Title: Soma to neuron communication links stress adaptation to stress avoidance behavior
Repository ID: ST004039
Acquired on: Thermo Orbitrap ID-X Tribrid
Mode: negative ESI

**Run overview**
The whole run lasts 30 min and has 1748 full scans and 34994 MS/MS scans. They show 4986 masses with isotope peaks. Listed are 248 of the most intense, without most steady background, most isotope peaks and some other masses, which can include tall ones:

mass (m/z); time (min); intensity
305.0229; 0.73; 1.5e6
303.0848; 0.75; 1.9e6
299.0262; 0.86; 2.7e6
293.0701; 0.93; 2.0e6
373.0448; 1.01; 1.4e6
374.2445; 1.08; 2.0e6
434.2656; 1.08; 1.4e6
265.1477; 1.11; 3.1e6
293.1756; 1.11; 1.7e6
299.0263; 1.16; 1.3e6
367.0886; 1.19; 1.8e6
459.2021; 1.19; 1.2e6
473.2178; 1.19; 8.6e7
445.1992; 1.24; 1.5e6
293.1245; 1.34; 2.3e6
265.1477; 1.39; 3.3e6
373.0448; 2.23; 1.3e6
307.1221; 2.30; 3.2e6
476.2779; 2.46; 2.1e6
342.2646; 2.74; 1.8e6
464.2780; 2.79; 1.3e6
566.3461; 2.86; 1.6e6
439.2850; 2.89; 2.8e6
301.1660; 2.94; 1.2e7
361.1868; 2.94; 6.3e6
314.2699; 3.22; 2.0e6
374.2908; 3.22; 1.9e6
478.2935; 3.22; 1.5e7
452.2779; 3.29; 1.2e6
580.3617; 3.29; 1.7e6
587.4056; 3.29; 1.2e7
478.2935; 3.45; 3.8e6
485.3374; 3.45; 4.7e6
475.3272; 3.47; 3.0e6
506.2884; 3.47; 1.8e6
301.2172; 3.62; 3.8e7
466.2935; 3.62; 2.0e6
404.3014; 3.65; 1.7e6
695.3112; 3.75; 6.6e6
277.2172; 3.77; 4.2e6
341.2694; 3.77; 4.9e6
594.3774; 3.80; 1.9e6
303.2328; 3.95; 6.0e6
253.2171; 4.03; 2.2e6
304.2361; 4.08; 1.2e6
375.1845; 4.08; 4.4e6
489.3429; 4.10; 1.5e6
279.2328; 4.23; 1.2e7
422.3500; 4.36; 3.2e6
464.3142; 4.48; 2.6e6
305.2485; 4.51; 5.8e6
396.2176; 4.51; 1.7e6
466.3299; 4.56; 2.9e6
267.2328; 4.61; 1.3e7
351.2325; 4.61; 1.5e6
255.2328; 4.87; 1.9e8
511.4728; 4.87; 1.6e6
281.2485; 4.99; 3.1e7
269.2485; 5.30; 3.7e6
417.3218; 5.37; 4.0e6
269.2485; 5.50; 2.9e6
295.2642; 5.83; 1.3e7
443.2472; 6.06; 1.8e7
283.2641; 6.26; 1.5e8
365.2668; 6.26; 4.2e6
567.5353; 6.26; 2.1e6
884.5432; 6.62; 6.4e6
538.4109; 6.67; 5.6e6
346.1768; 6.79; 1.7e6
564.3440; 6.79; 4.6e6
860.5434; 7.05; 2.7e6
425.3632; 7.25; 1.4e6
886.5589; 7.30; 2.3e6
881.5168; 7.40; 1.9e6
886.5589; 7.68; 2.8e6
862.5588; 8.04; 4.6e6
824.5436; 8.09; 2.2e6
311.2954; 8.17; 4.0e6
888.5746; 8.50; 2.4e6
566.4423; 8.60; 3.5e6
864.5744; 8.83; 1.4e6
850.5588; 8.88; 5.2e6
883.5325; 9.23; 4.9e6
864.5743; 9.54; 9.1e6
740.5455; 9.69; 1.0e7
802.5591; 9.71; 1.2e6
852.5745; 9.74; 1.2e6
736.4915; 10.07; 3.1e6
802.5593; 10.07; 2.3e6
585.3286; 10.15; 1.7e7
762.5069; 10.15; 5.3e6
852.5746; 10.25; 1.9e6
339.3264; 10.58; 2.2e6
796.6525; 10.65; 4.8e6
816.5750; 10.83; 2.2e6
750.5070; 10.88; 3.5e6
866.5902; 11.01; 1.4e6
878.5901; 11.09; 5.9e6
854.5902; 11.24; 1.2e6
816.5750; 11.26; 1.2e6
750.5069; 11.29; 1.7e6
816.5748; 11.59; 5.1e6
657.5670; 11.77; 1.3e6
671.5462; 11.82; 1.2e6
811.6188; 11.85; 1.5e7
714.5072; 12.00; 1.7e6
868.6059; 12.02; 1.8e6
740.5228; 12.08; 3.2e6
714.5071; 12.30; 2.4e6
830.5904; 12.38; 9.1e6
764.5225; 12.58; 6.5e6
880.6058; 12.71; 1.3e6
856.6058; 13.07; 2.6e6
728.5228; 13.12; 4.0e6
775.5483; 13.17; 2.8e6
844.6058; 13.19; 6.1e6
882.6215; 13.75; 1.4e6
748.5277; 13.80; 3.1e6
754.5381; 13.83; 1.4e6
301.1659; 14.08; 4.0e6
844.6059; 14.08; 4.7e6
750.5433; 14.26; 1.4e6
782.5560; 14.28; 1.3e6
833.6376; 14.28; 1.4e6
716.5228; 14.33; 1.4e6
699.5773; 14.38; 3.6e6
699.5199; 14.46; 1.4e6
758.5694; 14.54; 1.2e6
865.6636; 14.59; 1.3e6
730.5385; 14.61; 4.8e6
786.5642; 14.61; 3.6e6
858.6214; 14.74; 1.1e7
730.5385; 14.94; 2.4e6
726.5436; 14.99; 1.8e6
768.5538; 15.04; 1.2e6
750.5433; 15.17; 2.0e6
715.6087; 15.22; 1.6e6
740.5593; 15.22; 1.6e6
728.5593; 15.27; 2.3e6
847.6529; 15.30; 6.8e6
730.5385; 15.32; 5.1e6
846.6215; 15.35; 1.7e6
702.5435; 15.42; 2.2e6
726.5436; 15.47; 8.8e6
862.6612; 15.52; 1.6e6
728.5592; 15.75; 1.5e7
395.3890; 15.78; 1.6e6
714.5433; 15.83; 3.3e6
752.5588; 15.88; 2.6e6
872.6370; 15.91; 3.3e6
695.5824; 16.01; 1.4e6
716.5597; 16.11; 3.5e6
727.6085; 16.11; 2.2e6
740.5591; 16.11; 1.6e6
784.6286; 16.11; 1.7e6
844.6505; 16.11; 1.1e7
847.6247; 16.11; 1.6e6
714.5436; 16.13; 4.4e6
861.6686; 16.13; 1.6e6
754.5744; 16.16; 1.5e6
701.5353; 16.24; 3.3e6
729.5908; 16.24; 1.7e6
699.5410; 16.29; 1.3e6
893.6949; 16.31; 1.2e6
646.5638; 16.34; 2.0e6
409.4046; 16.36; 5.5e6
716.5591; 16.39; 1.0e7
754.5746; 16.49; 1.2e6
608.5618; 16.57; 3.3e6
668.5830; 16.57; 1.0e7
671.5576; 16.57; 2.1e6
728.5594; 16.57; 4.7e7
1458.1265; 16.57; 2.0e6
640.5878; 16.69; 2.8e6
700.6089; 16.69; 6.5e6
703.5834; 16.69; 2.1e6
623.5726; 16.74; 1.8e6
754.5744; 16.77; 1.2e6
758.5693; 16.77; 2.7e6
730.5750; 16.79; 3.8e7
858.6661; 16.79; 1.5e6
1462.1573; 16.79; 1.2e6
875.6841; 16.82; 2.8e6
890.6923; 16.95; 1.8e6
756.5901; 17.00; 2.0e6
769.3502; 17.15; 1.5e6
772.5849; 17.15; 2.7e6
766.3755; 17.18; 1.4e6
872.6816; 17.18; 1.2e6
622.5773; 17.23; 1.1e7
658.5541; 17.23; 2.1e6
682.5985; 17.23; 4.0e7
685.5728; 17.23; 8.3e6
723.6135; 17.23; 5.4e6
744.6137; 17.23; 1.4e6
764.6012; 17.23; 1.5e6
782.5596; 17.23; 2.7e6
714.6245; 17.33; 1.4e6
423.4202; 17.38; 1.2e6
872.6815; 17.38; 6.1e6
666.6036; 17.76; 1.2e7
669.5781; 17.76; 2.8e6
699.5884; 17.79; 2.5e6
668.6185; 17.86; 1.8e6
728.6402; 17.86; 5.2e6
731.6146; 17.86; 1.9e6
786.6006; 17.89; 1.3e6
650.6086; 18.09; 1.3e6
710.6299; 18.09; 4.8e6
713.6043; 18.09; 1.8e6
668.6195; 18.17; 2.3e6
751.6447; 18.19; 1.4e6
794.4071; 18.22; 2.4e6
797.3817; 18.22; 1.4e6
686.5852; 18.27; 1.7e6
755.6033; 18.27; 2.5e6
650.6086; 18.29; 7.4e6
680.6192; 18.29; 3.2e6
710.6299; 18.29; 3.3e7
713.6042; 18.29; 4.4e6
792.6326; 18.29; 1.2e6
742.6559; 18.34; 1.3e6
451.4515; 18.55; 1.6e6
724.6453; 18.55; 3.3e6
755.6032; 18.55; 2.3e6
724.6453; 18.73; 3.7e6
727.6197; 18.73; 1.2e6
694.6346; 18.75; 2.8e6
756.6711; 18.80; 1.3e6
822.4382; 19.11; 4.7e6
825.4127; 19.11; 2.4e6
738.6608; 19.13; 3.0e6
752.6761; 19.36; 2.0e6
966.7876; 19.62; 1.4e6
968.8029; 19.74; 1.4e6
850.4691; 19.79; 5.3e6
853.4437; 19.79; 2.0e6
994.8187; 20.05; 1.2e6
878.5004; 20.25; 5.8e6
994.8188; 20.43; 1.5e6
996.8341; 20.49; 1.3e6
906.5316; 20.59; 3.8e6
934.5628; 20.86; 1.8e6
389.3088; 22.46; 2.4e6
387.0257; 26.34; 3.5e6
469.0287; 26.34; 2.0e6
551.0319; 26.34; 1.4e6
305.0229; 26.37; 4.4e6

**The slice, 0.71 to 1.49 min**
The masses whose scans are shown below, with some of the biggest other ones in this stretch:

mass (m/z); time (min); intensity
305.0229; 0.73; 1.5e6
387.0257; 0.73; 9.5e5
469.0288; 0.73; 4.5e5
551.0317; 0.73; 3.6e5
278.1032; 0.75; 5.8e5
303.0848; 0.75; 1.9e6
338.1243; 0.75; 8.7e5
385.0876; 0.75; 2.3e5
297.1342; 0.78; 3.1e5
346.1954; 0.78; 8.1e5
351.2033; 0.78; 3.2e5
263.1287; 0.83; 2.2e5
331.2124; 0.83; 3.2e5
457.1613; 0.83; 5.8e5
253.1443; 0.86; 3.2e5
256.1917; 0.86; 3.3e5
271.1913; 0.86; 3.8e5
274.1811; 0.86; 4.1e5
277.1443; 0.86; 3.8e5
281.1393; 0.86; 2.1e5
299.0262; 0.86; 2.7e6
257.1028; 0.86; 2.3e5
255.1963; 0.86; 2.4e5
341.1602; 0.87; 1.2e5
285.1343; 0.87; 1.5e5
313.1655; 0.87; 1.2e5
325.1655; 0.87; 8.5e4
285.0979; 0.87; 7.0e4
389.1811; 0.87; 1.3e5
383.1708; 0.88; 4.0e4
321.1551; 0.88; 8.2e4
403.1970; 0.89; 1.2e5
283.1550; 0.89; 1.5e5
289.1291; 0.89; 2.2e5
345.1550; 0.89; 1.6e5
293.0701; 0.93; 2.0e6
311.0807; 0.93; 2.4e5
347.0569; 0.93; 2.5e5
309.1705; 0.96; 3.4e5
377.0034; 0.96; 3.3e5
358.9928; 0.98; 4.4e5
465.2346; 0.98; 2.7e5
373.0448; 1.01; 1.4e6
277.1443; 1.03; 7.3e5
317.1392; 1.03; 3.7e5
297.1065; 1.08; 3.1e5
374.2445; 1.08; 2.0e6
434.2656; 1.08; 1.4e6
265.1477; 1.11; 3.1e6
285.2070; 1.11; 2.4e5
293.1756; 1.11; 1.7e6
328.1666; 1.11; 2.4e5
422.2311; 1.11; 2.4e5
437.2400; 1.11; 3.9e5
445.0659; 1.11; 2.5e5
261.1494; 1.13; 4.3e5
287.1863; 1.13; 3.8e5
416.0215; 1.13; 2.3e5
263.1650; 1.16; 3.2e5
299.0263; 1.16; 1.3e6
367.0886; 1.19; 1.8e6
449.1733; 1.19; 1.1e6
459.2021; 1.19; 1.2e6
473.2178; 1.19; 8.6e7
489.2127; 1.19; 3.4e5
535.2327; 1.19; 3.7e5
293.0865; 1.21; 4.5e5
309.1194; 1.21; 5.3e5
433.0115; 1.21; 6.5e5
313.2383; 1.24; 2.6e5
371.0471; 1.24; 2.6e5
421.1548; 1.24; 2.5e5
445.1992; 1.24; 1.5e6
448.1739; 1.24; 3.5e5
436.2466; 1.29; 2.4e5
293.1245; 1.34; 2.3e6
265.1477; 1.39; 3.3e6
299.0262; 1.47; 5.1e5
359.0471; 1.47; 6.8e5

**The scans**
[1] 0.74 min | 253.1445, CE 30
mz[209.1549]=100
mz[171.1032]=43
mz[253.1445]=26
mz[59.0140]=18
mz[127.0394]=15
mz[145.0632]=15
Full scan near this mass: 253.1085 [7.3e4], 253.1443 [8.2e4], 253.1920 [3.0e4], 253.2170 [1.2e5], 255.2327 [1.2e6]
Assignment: Ion formula C14H21O4-; adduct and structure open.
Ranked candidates for C14H22O4 [M-H]-: 0.08 C=C1C(=O)OC(CCCCCCCC)C1C(=O)O; 0.92 something else
Annotated peaks: 59.0140 C2H3O2-; 127.0394 C6H7O3-; 171.1032 C9H15O3- (C5H6O lost); 209.1549 C13H21O2- (CO2 lost); 253.1445 precursor

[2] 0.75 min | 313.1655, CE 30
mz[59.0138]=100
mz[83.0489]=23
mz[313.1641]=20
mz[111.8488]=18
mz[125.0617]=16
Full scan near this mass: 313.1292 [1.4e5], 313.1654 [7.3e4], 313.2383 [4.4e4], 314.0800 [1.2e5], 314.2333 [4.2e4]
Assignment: Ion formula probably C16H25O6-. The spectrum may be mixed.
Annotated peaks: 59.0138 C2H3O2-; 125.0617 C7H9O2-; 313.1641 precursor

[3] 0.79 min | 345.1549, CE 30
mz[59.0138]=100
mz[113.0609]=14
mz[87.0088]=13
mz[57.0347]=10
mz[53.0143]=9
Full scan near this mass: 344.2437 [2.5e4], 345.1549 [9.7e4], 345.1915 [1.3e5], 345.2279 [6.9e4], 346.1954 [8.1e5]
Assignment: Ion formula C16H25O8-; adduct and structure open.
Annotated peaks: 57.0347 C3H5O-; 59.0138 C2H3O2-; 87.0088 C3H3O3-; 113.0609 C6H9O2-

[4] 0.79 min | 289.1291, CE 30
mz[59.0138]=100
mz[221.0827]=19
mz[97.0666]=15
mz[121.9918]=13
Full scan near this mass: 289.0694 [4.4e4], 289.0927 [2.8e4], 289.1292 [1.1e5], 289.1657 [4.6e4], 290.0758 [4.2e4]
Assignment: Ion formula C13H21O7-; adduct and structure open.
Annotated peaks: 59.0138 C2H3O2-; 97.0666 C6H9O-; 221.0827 C12H13O4-

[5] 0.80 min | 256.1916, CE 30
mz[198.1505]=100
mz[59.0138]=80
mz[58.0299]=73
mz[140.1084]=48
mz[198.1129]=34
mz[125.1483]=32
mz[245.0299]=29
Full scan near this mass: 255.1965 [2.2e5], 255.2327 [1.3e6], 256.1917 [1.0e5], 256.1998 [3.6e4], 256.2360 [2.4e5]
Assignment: Ion formula C14H26NO3-; adduct and structure open.
Annotated peaks: 58.0299 C2H4NO-; 59.0138 C2H3O2-; 140.1084 C8H14NO-; 198.1129 C10H16NO3- (C4H10 lost); 198.1505 C11H20NO2- (C3H6O lost)

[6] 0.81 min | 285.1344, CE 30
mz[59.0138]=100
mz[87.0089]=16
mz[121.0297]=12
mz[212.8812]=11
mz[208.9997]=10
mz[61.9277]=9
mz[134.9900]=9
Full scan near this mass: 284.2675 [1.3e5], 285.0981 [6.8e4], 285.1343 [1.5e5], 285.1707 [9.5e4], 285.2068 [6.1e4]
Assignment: Ion formula C14H21O6-; adduct and structure open.
Annotated peaks: 59.0138 C2H3O2-; 87.0089 C3H3O3-; 121.0297 C7H5O2-

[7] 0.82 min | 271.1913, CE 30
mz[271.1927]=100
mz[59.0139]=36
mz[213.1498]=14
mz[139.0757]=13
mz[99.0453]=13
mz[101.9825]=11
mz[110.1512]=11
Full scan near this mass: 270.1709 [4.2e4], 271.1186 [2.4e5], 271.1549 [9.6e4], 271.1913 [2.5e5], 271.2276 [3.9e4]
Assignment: Ion formula C15H27O4-; adduct and structure open.
Annotated peaks: 59.0139 C2H3O2-; 99.0453 C5H7O2-; 139.0757 C8H11O2-; 213.1498 C12H21O3- (C3H6O lost); 271.1927 precursor

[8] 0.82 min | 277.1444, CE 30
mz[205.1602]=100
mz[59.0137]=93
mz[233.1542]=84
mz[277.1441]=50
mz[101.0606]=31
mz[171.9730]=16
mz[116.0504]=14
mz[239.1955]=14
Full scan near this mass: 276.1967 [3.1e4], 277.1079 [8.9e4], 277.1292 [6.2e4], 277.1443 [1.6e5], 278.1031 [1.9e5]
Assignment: C16H21O4-; most likely C16H22O4 as [M-H]-. No structure assigned.
Ranked candidates for C16H22O4 [M-H]-: 0.11 CC1(C)CCCC2(C)C3C(=CCC12)C(=O)OC3OC=O; 0.03 Octyl hydrogen phthalate, CCCCCCCCOC(=O)c1ccccc1C(=O)O; 0.03 CC1=C(C(=O)C(=O)O)C(C)(C=O)CC2CC(C)(C)CC12; 0.83 something else
Annotated peaks: 59.0137 C2H3O2-; 101.0606 C5H9O2-; 205.1602 C14H21O- (C2O3 lost); 233.1542 C15H21O2- (CO2 lost); 277.1441 precursor

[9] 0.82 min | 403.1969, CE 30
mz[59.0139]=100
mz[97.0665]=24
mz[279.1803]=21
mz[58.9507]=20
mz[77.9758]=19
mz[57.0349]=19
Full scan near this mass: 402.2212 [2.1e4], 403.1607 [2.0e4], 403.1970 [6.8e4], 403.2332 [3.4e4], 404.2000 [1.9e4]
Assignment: Ion formula C19H31O9-; adduct and structure open.
Annotated peaks: 57.0349 C3H5O-; 59.0139 C2H3O2-; 97.0665 C6H9O-; 279.1803 C13H27O6-

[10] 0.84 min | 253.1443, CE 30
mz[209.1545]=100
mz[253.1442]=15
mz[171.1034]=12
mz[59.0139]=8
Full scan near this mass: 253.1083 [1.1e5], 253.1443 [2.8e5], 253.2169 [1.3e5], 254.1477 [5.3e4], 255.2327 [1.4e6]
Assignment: Ion formula C14H21O4-; adduct and structure open.
Ranked candidates for C14H22O4 [M-H]-: 0.08 C=C1C(=O)OC(CCCCCCCC)C1C(=O)O; 0.92 something else
Annotated peaks: 59.0139 C2H3O2-; 171.1034 C9H15O3- (C5H6O lost); 209.1545 C13H21O2- (CO2 lost); 253.1442 precursor

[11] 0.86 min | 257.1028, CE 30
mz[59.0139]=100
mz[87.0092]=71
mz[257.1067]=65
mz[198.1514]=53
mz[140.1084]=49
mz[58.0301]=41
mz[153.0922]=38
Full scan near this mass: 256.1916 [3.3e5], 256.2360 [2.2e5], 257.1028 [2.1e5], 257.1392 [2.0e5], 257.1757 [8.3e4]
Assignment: Ion formula probably C12H17O6-. The spectrum may be mixed.
Annotated peaks: 59.0139 C2H3O2-; 87.0092 C3H3O3-; 153.0922 C9H13O2-

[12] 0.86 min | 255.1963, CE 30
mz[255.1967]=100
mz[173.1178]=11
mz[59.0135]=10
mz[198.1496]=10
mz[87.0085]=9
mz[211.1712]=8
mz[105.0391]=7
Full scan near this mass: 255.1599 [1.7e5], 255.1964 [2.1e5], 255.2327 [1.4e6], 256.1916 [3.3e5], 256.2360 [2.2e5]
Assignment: Ion formula probably C15H27O3-. This scan alone may not settle the call. The spectrum may be mixed.
Annotated peaks: 59.0135 C2H3O2-; 87.0085 C3H3O3-; 173.1178 C9H17O3- (C6H10 lost); 211.1712 C13H23O2- (C2H4O lost); 255.1967 precursor

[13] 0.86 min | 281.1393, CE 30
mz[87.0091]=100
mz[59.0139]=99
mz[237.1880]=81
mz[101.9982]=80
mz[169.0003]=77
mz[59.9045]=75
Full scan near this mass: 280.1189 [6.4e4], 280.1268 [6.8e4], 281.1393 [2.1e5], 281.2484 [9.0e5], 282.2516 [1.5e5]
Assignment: Ion formula probably C15H21O5-. This ion alone may not settle the call. The spectrum may be mixed.

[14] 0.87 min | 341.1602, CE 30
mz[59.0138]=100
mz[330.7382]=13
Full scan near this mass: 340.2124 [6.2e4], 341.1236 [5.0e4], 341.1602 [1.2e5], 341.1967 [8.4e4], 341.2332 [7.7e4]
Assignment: Ion formula C17H25O7-; adduct and structure open. This scan alone may not settle the call. The spectrum may be mixed.
Annotated peaks: 59.0138 C2H3O2-

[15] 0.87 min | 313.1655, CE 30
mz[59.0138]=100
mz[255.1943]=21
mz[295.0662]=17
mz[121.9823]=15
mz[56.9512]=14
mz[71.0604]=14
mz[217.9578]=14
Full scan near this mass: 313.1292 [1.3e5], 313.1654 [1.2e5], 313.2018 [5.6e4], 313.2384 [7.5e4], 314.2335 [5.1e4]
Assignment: Ion formula probably C16H25O6-. This scan alone may not settle the call. The spectrum may be mixed.
Annotated peaks: 59.0138 C2H3O2-

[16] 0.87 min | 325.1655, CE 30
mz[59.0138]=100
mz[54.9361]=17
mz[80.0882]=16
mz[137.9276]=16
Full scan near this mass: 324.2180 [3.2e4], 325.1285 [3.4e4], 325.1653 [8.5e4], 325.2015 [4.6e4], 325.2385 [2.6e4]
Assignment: Ion formula probably C17H25O6-. The spectrum may be mixed.
Annotated peaks: 59.0138 C2H3O2-

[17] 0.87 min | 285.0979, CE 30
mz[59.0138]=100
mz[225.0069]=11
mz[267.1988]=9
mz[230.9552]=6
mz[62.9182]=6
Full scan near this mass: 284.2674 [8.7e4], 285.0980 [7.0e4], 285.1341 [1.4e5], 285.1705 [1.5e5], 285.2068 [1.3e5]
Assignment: Ion formula probably C13H17O7-. The spectrum may be mixed.
Annotated peaks: 59.0138 C2H3O2-

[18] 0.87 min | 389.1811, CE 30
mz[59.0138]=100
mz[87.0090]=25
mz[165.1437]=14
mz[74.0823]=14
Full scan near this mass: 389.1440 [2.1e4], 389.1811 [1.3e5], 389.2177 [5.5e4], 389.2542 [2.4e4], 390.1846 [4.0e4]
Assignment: Ion formula C18H29O9-; adduct and structure open.
Annotated peaks: 59.0138 C2H3O2-; 87.0090 C3H3O3-

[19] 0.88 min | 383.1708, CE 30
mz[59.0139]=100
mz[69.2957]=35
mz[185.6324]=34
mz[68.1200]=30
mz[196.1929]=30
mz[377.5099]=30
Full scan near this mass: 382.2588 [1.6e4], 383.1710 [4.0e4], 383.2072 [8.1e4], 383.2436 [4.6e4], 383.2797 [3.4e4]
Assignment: Ion formula probably C19H27O8-. This ion alone may not settle the call. The spectrum may be mixed.

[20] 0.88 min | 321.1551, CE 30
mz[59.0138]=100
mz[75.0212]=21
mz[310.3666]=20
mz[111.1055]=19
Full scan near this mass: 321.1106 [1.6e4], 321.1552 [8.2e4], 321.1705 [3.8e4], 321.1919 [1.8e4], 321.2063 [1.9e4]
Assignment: Ion formula C14H25O8-; adduct and structure open.
Annotated peaks: 59.0138 C2H3O2-

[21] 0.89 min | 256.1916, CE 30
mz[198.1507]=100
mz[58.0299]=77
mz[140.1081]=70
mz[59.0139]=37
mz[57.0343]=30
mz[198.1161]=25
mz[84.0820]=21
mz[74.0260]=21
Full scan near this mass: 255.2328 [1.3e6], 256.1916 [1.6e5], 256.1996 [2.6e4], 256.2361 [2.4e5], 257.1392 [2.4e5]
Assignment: Ion formula C14H26NO3-; adduct and structure open.
Annotated peaks: 57.0343 C3H5O-; 58.0299 C2H4NO-; 59.0139 C2H3O2-; 84.0820 C5H10N-; 140.1081 C8H14NO-; 198.1507 C11H20NO2- (C3H6O lost)

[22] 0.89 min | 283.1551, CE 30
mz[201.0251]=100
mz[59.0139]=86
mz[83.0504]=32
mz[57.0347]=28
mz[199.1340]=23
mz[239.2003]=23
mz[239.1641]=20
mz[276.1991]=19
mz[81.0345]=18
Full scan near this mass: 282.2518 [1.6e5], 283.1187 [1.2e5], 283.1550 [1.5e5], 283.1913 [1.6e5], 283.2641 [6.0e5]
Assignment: Ion formula probably C15H23O5-. This scan alone may not settle the call. The spectrum may be mixed.
Annotated peaks: 57.0347 C3H5O-; 59.0139 C2H3O2-; 81.0345 C5H5O-; 83.0504 C5H7O-; 199.1340 C11H19O3- (C4H4O2 lost)

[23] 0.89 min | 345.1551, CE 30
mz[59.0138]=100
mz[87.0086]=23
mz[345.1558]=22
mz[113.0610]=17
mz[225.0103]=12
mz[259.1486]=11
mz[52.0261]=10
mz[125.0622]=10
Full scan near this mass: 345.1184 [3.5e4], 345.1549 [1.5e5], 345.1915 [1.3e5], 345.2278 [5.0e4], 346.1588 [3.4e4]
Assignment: Ion formula C16H25O8-; adduct and structure open.
Annotated peaks: 59.0138 C2H3O2-; 87.0086 C3H3O3-; 113.0610 C6H9O2-; 345.1558 precursor

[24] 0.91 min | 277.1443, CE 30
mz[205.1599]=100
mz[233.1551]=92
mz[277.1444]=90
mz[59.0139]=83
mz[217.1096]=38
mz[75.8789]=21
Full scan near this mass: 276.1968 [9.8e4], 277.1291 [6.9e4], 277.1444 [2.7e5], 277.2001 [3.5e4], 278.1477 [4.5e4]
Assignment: C16H21O4-; most likely C16H22O4 as [M-H]-. No structure assigned.
Ranked candidates for C16H22O4 [M-H]-: 0.11 CC1(C)CCCC2(C)C3C(=CCC12)C(=O)OC3OC=O; 0.03 Octyl hydrogen phthalate, CCCCCCCCOC(=O)c1ccccc1C(=O)O; 0.03 CC1=C(C(=O)C(=O)O)C(C)(C=O)CC2CC(C)(C)CC12; 0.83 something else
Annotated peaks: 59.0139 C2H3O2-; 205.1599 C14H21O- (C2O3 lost); 233.1551 C15H21O2- (CO2 lost); 277.1444 precursor

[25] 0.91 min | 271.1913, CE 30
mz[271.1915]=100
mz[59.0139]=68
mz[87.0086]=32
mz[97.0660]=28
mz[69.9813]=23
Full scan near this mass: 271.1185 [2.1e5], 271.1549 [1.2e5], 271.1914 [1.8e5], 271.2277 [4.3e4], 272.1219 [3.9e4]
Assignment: Ion formula C15H27O4-; adduct and structure open.
Annotated peaks: 59.0139 C2H3O2-; 87.0086 C3H3O3-; 97.0660 C6H9O-; 271.1915 precursor

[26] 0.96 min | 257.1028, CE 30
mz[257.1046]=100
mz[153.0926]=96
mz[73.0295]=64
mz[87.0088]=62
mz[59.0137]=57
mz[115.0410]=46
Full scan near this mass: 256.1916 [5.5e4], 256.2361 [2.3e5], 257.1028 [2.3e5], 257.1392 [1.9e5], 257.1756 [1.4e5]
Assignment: Ion formula probably C12H17O6-. The spectrum may be mixed.
Annotated peaks: 59.0137 C2H3O2-; 73.0295 C3H5O2-; 87.0088 C3H3O3-; 115.0410 C5H7O3-; 153.0926 C9H13O2-; 257.1046 precursor

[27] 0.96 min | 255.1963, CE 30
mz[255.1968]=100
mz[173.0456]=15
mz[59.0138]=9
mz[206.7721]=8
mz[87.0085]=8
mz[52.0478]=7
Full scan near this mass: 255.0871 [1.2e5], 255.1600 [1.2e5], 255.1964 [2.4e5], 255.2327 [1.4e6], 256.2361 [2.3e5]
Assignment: Ion formula probably C15H27O3-. The spectrum may be mixed.

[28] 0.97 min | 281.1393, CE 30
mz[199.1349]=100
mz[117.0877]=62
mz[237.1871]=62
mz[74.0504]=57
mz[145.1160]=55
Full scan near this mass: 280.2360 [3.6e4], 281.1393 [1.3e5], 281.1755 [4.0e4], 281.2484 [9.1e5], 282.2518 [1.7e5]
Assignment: Ion formula probably C15H21O5-. The spectrum may be mixed.

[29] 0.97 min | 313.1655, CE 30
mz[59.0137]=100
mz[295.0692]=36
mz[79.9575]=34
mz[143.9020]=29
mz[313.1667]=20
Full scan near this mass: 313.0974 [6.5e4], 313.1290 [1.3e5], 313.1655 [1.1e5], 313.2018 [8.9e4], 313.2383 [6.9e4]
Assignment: Ion formula C16H25O6-; adduct and structure open. This scan alone may not settle the call. The spectrum may be mixed.
Annotated peaks: 59.0137 C2H3O2-; 313.1667 precursor

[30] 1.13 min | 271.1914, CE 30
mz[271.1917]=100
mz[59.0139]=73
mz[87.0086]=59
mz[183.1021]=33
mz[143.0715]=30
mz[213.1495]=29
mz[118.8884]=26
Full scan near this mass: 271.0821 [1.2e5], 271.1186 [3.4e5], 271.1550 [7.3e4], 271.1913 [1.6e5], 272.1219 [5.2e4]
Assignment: Ion formula C15H27O4-; adduct and structure open.
Annotated peaks: 59.0139 C2H3O2-; 87.0086 C3H3O3-; 143.0715 C7H11O3-; 183.1021 C10H15O3- (C5H12O lost); 213.1495 C12H21O3- (C3H6O lost); 271.1917 precursor

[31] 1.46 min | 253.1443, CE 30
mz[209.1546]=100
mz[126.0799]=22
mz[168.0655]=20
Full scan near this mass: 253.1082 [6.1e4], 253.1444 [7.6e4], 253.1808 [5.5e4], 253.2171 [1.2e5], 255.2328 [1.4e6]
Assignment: C14H21O4-; most likely C14H22O4 as [M-H]-. No structure assigned. The spectrum may be mixed.
Ranked candidates for C14H22O4 [M-H]-: 0.26 C=C1C(=O)OC(CCCCCCCC)C1C(=O)O; 0.03 4-methyl-2-octyl-5-oxo-2H-furan-3-carboxylic acid, CCCCCCCCC1OC(=O)C(C)=C1C(=O)O; 0.71 something else
Annotated peaks: 209.1546 C13H21O2- (CO2 lost)

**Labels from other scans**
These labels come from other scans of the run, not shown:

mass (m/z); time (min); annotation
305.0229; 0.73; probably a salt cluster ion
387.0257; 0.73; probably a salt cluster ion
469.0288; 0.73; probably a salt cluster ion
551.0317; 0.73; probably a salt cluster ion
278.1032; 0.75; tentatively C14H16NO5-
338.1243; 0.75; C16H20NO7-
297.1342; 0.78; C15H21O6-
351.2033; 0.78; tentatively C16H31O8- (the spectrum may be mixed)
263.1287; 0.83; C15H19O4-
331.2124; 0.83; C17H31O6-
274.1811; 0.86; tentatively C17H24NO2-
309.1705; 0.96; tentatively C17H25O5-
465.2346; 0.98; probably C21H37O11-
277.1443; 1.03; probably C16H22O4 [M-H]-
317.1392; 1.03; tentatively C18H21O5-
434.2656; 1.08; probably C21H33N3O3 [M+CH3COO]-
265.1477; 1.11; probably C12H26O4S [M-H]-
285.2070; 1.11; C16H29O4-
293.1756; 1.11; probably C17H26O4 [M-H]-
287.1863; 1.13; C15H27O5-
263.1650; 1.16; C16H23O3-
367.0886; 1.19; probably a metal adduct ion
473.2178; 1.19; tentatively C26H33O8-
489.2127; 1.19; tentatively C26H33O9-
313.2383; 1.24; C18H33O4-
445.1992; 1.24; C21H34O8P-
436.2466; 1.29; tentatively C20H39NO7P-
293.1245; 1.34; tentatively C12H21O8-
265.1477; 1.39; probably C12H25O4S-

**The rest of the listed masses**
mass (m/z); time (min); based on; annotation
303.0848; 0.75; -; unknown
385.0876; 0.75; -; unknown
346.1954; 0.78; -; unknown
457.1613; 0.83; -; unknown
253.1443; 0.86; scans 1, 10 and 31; probably C14H22O4 [M-H]- (the spectrum may be mixed)
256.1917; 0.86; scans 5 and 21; C14H26NO3-
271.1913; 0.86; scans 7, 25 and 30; C15H27O4-
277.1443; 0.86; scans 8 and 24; probably C16H22O4 [M-H]-
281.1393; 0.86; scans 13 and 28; tentatively C15H21O5- (the spectrum may be mixed)
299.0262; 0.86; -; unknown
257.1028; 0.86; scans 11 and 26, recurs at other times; tentatively C12H17O6- (the spectrum may be mixed) (perhaps background, or a peak's tail)
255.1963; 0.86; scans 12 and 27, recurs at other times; tentatively C15H27O3- (the spectrum may be mixed) (perhaps background, or a peak's tail)
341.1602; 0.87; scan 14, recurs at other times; probably C17H25O7- (the spectrum may be mixed) (perhaps background, or a peak's tail)
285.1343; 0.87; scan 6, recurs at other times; C14H21O6- (perhaps background, or a peak's tail)
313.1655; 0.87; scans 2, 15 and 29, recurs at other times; tentatively C16H25O6- (the spectrum may be mixed) (perhaps background, or a peak's tail)
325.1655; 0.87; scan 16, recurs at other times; tentatively C17H25O6- (the spectrum may be mixed) (perhaps background, or a peak's tail)
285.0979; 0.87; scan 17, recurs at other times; tentatively C13H17O7- (the spectrum may be mixed) (perhaps background, or a peak's tail)
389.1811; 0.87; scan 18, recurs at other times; C18H29O9- (perhaps background, or a peak's tail)
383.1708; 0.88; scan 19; tentatively C19H27O8- (the spectrum may be mixed)
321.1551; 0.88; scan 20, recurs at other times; C14H25O8- (perhaps background, or a peak's tail)
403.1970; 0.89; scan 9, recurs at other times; C19H31O9- (perhaps background, or a peak's tail)
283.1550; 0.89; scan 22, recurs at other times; tentatively C15H23O5- (the spectrum may be mixed) (perhaps background, or a peak's tail)
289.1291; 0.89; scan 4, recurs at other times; C13H21O7- (perhaps background, or a peak's tail)
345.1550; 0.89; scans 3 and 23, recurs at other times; C16H25O8- (perhaps background, or a peak's tail)
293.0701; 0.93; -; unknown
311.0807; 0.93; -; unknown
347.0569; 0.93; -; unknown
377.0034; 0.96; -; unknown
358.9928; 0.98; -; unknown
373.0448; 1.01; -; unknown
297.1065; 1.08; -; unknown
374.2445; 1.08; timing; probably [M-H]- of the molecule that gives 434.2656 (C21H33N3O3)
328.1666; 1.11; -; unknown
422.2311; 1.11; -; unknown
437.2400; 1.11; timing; probably [M+NO3]- of the molecule that gives 434.2656 (C21H33N3O3)
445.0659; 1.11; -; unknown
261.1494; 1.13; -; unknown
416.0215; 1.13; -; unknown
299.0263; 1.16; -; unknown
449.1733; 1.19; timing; probably [M+Cl]- of the molecule that gives 473.2178 (tentatively C24H30O6)
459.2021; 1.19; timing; probably [M+HCOO]- of the molecule that gives 473.2178 (tentatively C24H30O6)
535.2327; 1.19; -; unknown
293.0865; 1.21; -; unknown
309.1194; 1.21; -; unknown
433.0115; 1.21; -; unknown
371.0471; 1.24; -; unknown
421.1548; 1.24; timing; probably [M+Cl]- of the molecule that gives 445.1992 (C19H31O6P)
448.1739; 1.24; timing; probably [M+NO3]- of the molecule that gives 445.1992 (C19H31O6P)
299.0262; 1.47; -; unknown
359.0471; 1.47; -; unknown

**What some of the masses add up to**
- At 1.08 min, 3 masses probably come from one molecule, C21H33N3O3: 434.2656 [M+CH3COO]-, 374.2445 [M-H]- and 437.2400 [M+NO3]-.
- At 1.19 min, 3 masses probably come from one molecule, C24H30O6: 473.2178 [M+CH3COO]-, 459.2021 [M+HCOO]- and 449.1733 [M+Cl]-.
- At 1.24 min, 3 masses probably come from one molecule, C19H31O6P: 445.1992 [M+CH3COO]-, 421.1548 [M+Cl]- and 448.1739 [M+NO3]-.